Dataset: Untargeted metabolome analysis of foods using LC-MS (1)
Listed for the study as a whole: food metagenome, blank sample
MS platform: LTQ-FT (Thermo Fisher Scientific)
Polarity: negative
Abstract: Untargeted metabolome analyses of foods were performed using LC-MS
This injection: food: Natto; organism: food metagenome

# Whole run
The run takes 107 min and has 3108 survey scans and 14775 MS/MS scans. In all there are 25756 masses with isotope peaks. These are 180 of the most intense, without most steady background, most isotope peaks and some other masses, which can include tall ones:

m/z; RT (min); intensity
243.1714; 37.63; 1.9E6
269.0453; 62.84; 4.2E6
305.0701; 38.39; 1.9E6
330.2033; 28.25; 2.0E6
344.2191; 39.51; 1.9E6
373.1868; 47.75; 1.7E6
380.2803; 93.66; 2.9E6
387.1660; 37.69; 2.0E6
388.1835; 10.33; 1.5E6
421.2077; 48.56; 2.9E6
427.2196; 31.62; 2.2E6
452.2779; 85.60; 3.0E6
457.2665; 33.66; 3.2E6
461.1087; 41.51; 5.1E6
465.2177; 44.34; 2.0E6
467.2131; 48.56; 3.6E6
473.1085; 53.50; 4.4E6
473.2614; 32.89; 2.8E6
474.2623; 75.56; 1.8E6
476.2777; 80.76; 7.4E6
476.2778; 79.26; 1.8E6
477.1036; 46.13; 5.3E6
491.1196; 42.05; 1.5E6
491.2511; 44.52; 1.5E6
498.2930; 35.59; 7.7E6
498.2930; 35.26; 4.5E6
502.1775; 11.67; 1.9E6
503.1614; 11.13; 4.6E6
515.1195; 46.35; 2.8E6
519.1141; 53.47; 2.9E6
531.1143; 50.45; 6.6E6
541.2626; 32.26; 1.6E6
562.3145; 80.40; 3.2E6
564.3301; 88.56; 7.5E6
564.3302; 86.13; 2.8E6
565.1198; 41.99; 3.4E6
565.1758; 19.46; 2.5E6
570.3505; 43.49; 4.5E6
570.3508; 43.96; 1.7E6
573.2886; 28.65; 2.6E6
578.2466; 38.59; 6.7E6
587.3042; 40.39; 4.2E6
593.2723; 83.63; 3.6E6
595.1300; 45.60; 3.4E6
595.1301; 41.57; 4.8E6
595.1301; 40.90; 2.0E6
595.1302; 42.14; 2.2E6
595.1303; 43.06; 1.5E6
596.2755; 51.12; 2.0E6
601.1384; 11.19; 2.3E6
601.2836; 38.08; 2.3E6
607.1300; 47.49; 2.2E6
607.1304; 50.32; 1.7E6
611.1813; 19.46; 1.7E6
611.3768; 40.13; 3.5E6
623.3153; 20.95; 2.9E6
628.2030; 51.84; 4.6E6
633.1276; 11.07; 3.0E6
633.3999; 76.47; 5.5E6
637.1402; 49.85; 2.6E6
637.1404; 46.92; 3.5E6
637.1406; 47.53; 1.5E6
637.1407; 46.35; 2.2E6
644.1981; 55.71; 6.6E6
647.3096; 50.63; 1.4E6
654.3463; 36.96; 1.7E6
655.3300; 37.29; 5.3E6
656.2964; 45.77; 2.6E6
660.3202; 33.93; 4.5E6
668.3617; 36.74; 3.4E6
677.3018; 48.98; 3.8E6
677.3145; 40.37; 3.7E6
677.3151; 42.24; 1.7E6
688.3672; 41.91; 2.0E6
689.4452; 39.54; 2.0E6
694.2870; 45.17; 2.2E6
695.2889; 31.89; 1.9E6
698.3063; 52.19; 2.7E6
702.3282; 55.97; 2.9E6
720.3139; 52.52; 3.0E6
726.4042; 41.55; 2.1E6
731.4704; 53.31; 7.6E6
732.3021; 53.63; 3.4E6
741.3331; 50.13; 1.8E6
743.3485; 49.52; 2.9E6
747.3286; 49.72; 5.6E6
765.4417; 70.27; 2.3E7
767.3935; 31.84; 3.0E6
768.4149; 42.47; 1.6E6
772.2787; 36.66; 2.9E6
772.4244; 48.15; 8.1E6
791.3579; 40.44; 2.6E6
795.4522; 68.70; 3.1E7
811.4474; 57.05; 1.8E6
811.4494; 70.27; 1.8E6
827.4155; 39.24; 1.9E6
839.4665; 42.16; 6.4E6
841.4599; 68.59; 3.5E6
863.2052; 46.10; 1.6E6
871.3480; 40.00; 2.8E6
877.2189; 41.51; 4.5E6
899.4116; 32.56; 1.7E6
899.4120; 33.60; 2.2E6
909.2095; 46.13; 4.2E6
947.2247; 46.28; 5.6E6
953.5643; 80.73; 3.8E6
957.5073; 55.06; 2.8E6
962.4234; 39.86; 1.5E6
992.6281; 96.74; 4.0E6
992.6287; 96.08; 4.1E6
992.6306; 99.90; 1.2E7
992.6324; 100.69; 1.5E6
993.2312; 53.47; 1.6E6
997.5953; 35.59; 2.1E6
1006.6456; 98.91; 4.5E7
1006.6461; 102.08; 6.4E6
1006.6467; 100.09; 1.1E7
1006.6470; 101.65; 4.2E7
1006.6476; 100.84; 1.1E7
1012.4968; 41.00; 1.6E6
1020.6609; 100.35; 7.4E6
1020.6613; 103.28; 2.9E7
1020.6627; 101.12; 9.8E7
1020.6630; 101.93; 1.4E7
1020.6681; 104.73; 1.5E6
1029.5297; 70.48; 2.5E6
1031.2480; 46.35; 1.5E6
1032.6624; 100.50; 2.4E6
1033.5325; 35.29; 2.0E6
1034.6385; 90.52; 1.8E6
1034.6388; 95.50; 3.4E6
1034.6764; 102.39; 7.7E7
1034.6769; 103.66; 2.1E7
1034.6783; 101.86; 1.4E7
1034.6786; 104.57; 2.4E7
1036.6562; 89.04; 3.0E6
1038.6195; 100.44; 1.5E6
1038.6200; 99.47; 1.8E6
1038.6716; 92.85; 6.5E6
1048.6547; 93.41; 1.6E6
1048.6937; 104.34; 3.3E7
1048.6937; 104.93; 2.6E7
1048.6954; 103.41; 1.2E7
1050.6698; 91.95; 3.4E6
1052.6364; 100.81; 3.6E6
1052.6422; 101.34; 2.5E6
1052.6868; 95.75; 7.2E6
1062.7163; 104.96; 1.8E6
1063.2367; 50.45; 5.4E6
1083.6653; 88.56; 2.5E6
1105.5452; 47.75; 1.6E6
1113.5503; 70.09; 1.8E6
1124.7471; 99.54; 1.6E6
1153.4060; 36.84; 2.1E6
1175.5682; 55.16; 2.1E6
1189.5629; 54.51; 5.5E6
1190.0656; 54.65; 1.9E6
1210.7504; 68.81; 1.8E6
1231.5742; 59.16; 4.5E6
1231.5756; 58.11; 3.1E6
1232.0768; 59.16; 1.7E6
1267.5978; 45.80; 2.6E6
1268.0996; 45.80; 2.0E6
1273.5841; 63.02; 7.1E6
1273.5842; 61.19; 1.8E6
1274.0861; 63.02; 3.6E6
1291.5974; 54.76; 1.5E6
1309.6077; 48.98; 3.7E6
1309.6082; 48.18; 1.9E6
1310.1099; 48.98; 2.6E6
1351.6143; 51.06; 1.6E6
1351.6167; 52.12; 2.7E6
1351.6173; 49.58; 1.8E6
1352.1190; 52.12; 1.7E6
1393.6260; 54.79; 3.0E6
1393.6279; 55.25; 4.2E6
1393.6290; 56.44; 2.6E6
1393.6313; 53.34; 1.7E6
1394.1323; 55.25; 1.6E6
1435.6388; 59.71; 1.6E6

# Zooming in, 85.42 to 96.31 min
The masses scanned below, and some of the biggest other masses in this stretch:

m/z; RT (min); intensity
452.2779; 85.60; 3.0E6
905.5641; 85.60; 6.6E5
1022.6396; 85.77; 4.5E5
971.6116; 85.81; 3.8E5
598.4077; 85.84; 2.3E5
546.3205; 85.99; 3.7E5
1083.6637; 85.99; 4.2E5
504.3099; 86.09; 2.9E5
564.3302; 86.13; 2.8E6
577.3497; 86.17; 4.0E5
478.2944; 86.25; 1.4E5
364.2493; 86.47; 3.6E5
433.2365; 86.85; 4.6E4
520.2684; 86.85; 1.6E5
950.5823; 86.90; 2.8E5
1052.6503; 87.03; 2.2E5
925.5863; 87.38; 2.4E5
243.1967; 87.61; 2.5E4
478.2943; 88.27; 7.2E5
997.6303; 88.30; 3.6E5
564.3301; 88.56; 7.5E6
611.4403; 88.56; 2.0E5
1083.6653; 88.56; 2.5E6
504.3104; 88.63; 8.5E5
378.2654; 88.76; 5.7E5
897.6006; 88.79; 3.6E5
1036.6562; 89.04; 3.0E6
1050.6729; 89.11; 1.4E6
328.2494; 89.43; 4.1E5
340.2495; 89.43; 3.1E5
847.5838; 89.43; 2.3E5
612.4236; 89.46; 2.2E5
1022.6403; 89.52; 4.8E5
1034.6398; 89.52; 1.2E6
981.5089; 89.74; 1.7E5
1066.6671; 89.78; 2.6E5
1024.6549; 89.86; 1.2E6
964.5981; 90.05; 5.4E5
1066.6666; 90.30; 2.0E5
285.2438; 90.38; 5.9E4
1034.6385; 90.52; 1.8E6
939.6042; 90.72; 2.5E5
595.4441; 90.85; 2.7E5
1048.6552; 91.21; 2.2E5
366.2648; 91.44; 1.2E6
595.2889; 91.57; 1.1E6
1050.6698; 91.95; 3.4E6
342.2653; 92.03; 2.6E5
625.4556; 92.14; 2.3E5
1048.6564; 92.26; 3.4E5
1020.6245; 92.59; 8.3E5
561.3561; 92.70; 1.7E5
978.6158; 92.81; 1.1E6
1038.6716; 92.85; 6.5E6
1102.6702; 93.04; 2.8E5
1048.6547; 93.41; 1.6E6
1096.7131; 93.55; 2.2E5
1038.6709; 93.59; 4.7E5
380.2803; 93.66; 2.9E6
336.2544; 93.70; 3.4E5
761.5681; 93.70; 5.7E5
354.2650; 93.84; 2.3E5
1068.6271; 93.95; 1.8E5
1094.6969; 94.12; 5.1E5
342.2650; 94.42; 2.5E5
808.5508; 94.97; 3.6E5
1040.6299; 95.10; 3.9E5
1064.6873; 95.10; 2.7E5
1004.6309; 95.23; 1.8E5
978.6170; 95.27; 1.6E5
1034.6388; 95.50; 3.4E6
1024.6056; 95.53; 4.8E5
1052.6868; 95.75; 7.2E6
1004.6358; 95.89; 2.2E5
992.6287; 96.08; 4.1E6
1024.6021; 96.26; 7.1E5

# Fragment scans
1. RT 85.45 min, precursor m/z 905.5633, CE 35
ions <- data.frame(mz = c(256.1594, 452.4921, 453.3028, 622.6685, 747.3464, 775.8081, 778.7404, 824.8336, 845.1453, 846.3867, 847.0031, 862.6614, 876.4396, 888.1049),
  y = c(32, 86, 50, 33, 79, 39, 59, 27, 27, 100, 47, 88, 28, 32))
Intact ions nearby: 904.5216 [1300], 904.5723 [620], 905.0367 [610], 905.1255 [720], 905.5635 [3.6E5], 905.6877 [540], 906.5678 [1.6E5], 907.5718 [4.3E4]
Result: Ion formula probably C42H87N2O14P2-. Another ion of the same compound would help confirm this. Some main peaks are unassigned, so the spectrum may be mixed.

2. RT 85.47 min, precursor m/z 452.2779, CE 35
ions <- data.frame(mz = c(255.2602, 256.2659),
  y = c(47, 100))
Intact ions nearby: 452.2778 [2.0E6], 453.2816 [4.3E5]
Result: A weak lead: LPE 16:0, C21H44NO7P, [M-H]-. This scan alone may not settle the call.
Peaks: 256.2659 C16H34NO- (loss of C5H9O6P)

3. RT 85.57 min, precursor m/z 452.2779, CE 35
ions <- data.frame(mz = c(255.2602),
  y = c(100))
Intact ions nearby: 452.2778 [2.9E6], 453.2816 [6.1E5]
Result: Ion formula probably C21H43NO7P-. This scan alone may not settle the call.

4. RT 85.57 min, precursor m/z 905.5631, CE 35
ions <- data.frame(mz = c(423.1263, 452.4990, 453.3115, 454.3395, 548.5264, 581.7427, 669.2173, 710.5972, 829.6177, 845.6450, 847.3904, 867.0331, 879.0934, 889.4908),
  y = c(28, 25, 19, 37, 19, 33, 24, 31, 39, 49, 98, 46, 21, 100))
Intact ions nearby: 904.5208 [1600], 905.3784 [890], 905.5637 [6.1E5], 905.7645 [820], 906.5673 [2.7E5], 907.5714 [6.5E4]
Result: Ion formula probably C42H87N2O14P2-. Another ion of the same compound would help confirm this. Some main peaks are unassigned, so the spectrum may be mixed.

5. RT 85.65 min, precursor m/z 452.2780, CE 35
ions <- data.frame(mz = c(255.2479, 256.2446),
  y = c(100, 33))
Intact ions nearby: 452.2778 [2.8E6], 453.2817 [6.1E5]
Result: Ion formula probably C21H43NO7P-. This scan alone may not settle the call.

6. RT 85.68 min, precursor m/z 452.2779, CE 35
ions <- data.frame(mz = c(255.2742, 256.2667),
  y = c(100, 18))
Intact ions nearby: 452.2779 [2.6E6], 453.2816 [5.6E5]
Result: Ion formula probably C21H43NO7P-. This scan alone may not settle the call.

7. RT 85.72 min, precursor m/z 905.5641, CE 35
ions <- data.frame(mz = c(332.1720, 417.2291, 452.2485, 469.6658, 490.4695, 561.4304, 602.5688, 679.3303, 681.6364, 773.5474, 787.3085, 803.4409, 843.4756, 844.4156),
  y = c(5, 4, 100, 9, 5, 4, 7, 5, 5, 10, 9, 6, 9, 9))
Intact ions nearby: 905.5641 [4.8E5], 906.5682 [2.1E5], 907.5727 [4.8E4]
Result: A weak lead: LPE 16:0, C21H44NO7P, [2M-H]-. Another ion of the same compound would help confirm this.
Peaks: 803.4409 C37H73O14P2- (loss of C5H14N2); 679.3303 C27H57N2O13P2-

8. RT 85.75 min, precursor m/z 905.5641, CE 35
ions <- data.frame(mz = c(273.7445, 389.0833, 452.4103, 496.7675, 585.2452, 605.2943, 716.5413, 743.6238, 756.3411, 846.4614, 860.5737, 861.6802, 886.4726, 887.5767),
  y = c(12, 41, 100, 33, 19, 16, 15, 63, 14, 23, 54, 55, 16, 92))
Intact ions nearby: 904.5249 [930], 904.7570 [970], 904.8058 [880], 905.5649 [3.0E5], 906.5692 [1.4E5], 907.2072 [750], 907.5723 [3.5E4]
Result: Ion formula probably C42H87N2O14P2-. Another ion of the same compound would help confirm this.

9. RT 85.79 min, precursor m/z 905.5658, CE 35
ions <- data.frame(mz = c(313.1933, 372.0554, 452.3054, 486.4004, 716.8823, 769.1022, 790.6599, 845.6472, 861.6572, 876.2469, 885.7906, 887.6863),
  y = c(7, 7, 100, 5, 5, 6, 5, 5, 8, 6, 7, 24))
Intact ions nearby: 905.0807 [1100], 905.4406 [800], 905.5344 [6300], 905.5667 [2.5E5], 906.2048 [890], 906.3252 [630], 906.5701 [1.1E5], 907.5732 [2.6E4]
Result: A weak lead: LPE 16:0, C21H44NO7P, [2M-H]-. Another ion of the same compound would help confirm this.

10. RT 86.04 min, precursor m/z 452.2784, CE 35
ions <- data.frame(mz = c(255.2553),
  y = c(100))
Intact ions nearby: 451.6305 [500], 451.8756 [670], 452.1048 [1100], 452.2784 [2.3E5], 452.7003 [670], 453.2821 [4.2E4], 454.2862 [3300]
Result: A weak lead: LPE 16:0, C21H44NO7P, [M-H]-. This scan alone may not settle the call.

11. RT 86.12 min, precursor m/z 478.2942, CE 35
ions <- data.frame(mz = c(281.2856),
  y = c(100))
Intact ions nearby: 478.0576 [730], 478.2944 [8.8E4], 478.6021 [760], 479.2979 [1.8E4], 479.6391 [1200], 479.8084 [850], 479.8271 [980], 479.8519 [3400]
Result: A weak lead: LPE 18:1, C23H46NO7P, [M-H]-. This scan alone may not settle the call.
Peaks: 281.2856 C19H37O- (loss of C4H8NO6P)

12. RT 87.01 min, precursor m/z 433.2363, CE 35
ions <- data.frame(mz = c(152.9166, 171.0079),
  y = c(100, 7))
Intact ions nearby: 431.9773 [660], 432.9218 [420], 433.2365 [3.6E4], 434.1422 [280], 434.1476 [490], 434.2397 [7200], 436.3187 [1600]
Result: Ion formula probably C21H38O7P-. Some main peaks are unassigned, so the spectrum may be mixed.

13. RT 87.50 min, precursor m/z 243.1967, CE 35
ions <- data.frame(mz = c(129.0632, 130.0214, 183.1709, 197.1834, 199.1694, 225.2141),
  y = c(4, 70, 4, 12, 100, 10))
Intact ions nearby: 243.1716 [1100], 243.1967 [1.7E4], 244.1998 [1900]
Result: The ion is C14H27O3-.
Peaks: 199.1694 C12H23O2- (loss of C2H4O)

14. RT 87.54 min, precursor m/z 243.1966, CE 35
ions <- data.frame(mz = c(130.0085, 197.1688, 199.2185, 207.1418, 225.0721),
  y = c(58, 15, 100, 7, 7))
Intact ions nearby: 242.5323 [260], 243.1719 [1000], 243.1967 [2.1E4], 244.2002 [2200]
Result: The ion is C14H27O3-. This scan alone may not settle the call. Some main peaks are unassigned, so the spectrum may be mixed.

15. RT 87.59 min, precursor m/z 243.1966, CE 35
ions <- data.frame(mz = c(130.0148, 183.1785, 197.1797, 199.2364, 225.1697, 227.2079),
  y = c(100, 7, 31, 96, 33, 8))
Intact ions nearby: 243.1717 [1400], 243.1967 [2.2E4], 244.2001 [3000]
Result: Ion formula probably C14H27O3-. Some main peaks are unassigned, so the spectrum may be mixed.

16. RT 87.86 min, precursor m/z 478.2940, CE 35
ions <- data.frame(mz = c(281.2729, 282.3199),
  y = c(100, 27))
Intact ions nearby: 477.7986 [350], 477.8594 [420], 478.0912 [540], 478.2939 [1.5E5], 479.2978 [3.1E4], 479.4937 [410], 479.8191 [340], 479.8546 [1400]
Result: A weak lead: LPE 18:1, C23H46NO7P, [M-H]-. This scan alone may not settle the call.

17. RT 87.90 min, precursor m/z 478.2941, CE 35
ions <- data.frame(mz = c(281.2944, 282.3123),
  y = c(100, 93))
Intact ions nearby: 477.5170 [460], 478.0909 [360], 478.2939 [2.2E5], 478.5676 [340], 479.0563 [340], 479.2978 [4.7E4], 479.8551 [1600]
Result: Ion formula probably C23H45NO7P-. This scan alone may not settle the call.

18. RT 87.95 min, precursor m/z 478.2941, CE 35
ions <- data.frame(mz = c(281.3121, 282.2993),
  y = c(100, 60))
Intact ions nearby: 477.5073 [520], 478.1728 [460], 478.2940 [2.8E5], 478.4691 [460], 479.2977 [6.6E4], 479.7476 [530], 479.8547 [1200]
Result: Ion formula probably C23H45NO7P-. This scan alone may not settle the call.

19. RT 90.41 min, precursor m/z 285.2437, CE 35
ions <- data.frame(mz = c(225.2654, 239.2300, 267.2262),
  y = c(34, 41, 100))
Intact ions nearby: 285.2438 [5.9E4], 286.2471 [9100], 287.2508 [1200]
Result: Ion formula probably C17H33O3-. This scan alone may not settle the call. Some main peaks are unassigned, so the spectrum may be mixed.

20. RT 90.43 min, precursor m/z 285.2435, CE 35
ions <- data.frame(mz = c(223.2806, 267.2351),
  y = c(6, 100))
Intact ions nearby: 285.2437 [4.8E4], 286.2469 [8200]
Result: Ion formula probably C17H33O3-.
Possible structures for C17H34O3 [M-H]- (probability): 12-hydroxyheptadecanoic acid, CCCCCC(O)CCCCCCCCCCC(=O)O 0.09; 8-hydroxyheptadecanoic acid, CCCCCCCCCC(O)CCCCCCC(=O)O 0.05; none of these 0.86
Peaks: 267.2351 C17H31O2- (loss of H2O)

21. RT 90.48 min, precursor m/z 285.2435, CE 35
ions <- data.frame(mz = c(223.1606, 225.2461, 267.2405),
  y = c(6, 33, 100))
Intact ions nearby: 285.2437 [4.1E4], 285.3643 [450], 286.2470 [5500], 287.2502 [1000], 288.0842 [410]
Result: Ion formula probably C17H33O3-. This scan alone may not settle the call. Some main peaks are unassigned, so the spectrum may be mixed.

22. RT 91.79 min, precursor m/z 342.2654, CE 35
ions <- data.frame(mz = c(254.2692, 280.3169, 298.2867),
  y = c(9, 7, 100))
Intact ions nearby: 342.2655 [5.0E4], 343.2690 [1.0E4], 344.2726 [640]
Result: Ion formula probably C19H36NO4-. This scan alone may not settle the call. Some main peaks are unassigned, so the spectrum may be mixed.

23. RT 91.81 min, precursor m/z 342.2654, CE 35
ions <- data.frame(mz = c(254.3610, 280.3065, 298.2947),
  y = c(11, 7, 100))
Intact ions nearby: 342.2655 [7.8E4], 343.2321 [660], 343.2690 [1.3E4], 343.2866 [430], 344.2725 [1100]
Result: Ion formula probably C19H36NO4-. This scan alone may not settle the call. Some main peaks are unassigned, so the spectrum may be mixed.

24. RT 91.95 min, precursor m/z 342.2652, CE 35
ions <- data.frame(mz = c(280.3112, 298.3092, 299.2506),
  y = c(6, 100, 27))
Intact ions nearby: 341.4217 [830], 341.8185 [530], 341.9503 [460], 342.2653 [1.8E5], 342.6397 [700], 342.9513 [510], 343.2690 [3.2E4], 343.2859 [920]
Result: Ion formula probably C19H36NO4-. This scan alone may not settle the call. Some main peaks are unassigned, so the spectrum may be mixed.

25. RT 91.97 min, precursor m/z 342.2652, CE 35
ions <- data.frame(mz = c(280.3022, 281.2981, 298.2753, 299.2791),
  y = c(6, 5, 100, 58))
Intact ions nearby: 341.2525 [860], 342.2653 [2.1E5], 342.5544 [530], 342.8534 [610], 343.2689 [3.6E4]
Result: Ion formula probably C19H36NO4-.
Peaks: 298.2753 C18H36NO2- (loss of CO2)

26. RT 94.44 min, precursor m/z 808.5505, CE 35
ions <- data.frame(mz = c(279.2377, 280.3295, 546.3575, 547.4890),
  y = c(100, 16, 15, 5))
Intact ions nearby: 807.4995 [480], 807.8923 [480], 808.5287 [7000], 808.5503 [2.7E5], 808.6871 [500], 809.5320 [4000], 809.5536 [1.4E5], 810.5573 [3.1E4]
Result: Ion formula probably C45H79NO9P-. Some main peaks are unassigned, so the spectrum may be mixed.

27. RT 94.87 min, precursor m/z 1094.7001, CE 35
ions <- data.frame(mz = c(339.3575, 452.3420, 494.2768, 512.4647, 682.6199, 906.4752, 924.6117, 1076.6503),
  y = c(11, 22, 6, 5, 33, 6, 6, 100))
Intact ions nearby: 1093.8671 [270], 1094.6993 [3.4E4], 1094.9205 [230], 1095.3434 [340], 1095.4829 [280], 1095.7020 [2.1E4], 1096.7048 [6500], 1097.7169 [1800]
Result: Ion formula probably C55H96N7O15-. Some main peaks are unassigned, so the spectrum may be mixed.

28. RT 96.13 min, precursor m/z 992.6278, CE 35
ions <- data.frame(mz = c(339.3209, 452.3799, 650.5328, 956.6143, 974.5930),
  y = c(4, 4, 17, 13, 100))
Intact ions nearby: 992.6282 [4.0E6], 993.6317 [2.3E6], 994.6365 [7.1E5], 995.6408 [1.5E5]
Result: Ion formula probably C46H82N13O11-. This scan alone may not settle the call.
Possible structures for C46H83N13O11 [M-H]- (probability): CCCC(NC(=O)C(NC(=O)C(NC(=O)C(NC(=O)CNC(=O)CN(C)C(C)=O)C(C)C)C(C)CC)C(C)O)C(=O)NC(C(=O)NC(CCCN=C(N)N)C(=O)N1CCCC1C(=O)NCC)C(C)CC 0.24; none of these 0.76
Peaks: 956.6143 C46H78N13O9- (loss of 2 H2O); 339.3209 C18H39N6-

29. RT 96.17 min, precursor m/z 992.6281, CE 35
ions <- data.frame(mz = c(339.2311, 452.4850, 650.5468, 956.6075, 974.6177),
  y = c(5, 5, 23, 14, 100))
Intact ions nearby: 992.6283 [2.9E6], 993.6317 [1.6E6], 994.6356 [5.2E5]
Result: Ion formula probably C46H82N13O11-.
Possible structures for C46H83N13O11 [M-H]- (probability): CCCC(NC(=O)C(NC(=O)C(NC(=O)C(NC(=O)CNC(=O)CN(C)C(C)=O)C(C)C)C(C)CC)C(C)O)C(=O)NC(C(=O)NC(CCCN=C(N)N)C(=O)N1CCCC1C(=O)NCC)C(C)CC 0.39; none of these 0.61
Peaks: 974.6177 C46H80N13O10- (loss of H2O); 956.6075 C46H78N13O9- (loss of 2 H2O); 452.4850 C30H62NO-

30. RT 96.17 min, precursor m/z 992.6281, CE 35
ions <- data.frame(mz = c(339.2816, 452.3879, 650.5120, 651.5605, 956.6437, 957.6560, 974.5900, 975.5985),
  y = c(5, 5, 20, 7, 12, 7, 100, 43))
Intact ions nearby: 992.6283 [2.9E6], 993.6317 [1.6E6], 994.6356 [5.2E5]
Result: Ion formula probably C46H82N13O11-. This scan alone may not settle the call.
Possible structures for C46H83N13O11 [M-H]- (probability): CCCC(NC(=O)C(NC(=O)C(NC(=O)C(NC(=O)CNC(=O)CN(C)C(C)=O)C(C)C)C(C)CC)C(C)O)C(=O)NC(C(=O)NC(CCCN=C(N)N)C(=O)N1CCCC1C(=O)NCC)C(C)CC 0.24; none of these 0.76
Peaks: 975.5985 C46H79N12O11- (loss of NH3)

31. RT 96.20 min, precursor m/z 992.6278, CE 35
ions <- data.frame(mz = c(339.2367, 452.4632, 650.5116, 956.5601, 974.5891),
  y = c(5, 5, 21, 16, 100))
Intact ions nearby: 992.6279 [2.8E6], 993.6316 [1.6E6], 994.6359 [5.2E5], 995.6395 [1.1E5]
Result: Ion formula probably C46H82N13O11-. This scan alone may not settle the call.
Possible structures for C46H83N13O11 [M-H]- (probability): CCCC(NC(=O)C(NC(=O)C(NC(=O)C(NC(=O)CNC(=O)CN(C)C(C)=O)C(C)C)C(C)CC)C(C)O)C(=O)NC(C(=O)NC(CCCN=C(N)N)C(=O)N1CCCC1C(=O)NCC)C(C)CC 0.24; none of these 0.76

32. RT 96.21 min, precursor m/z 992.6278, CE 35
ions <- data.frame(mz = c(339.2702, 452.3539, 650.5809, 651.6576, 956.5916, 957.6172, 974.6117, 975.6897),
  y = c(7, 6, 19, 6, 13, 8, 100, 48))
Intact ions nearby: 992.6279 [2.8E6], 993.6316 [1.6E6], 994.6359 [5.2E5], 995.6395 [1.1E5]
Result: Ion formula probably C46H82N13O11-.
Possible structures for C46H83N13O11 [M-H]- (probability): CCCC(NC(=O)C(NC(=O)C(NC(=O)C(NC(=O)CNC(=O)CN(C)C(C)=O)C(C)C)C(C)CC)C(C)O)C(=O)NC(C(=O)NC(CCCN=C(N)N)C(=O)N1CCCC1C(=O)NCC)C(C)CC 0.39; none of these 0.61
Peaks: 974.6117 C46H80N13O10- (loss of H2O)

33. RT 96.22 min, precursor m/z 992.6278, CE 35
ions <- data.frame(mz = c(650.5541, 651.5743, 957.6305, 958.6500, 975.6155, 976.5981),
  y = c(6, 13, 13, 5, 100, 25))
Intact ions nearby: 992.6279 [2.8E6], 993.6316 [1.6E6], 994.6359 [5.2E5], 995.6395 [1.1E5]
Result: Ion formula probably C46H82N13O11-. This scan alone may not settle the call.
Possible structures for C46H83N13O11 [M-H]- (probability): CCCC(NC(=O)C(NC(=O)C(NC(=O)C(NC(=O)CNC(=O)CN(C)C(C)=O)C(C)C)C(C)CC)C(C)O)C(=O)NC(C(=O)NC(CCCN=C(N)N)C(=O)N1CCCC1C(=O)NCC)C(C)CC 0.24; none of these 0.76
Peaks: 976.5981 C45H78N13O11- (loss of CH4)

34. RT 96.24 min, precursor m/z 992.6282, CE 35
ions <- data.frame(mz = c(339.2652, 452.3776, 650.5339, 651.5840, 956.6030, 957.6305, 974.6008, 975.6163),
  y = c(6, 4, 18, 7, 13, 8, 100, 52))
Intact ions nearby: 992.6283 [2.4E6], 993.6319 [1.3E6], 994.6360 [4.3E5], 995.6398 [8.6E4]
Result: Ion formula probably C46H82N13O11-. This scan alone may not settle the call.
Possible structures for C46H83N13O11 [M-H]- (probability): CCCC(NC(=O)C(NC(=O)C(NC(=O)C(NC(=O)CNC(=O)CN(C)C(C)=O)C(C)C)C(C)CC)C(C)O)C(=O)NC(C(=O)NC(CCCN=C(N)N)C(=O)N1CCCC1C(=O)NCC)C(C)CC 0.24; none of these 0.76
Peaks: 956.6030 C46H78N13O9- (loss of 2 H2O)

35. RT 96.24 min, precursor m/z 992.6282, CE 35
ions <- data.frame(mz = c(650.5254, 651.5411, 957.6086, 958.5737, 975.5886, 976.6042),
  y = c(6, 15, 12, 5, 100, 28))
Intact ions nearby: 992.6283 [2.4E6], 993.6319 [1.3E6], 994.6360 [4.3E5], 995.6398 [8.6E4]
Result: Ion formula probably C46H82N13O11-. This scan alone may not settle the call.

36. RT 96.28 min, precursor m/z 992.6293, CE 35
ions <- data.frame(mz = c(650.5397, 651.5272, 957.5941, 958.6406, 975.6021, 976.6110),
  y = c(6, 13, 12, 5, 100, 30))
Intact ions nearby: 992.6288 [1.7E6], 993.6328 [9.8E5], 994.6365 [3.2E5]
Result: Ion formula probably C46H82N13O11-. This scan alone may not settle the call.
Possible structures for C46H83N13O11 [M-H]- (probability): CCCC(NC(=O)C(NC(=O)C(NC(=O)C(NC(=O)CNC(=O)CN(C)C(C)=O)C(C)C)C(C)CC)C(C)O)C(=O)NC(C(=O)NC(CCCN=C(N)N)C(=O)N1CCCC1C(=O)NCC)C(C)CC 0.24; none of these 0.76
Peaks: 975.6021 C46H79N12O11- (loss of NH3); 957.5941 C46H77N12O10- (loss of H2O + NH3)

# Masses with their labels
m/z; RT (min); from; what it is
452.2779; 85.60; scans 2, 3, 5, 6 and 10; tentatively LPE 16:0, C21H44NO7P [M-H]-
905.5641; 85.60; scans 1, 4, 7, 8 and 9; tentatively LPE 16:0, C21H44NO7P [2M-H]-
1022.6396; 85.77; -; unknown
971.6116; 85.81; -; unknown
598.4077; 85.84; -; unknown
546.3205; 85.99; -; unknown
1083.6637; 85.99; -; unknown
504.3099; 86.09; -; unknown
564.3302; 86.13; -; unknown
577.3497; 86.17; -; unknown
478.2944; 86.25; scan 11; tentatively LPE 18:1, C23H46NO7P [M-H]-
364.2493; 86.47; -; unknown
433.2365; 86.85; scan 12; tentatively C21H38O7P- (the spectrum may be mixed)
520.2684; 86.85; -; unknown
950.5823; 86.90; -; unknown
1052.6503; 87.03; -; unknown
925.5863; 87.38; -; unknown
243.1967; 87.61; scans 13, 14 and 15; C14H27O3-
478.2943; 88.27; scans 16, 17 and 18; tentatively LPE 18:1, C23H46NO7P [M-H]-
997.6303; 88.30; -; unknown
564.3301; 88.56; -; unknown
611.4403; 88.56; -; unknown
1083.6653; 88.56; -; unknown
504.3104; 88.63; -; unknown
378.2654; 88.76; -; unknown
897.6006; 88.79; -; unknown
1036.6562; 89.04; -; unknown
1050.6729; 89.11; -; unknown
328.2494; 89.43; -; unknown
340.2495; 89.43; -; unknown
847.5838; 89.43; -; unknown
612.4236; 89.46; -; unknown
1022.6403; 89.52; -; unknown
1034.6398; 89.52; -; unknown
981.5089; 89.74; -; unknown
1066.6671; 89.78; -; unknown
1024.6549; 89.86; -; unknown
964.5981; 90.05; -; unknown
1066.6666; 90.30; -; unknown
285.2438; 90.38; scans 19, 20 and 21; tentatively C17H33O3- (the spectrum may be mixed)
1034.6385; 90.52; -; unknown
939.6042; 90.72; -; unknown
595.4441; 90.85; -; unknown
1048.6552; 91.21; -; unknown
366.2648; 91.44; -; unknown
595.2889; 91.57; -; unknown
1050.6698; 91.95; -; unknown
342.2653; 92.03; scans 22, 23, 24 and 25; tentatively C19H36NO4- (the spectrum may be mixed)
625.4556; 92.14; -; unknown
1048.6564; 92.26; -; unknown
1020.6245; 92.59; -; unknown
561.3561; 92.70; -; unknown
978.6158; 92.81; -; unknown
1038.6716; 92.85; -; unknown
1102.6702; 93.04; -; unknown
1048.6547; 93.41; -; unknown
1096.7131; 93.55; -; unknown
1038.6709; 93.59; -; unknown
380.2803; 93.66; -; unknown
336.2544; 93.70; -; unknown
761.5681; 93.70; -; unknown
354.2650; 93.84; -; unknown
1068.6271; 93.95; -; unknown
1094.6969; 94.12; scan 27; tentatively C55H96N7O15- (the spectrum may be mixed)
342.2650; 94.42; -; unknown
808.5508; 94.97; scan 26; tentatively C45H79NO9P- (the spectrum may be mixed)
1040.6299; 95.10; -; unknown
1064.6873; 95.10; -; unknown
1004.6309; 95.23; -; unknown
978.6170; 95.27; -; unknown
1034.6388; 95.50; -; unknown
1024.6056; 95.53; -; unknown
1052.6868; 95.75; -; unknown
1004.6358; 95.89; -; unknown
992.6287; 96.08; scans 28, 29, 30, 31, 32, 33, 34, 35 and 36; tentatively C46H82N13O11-
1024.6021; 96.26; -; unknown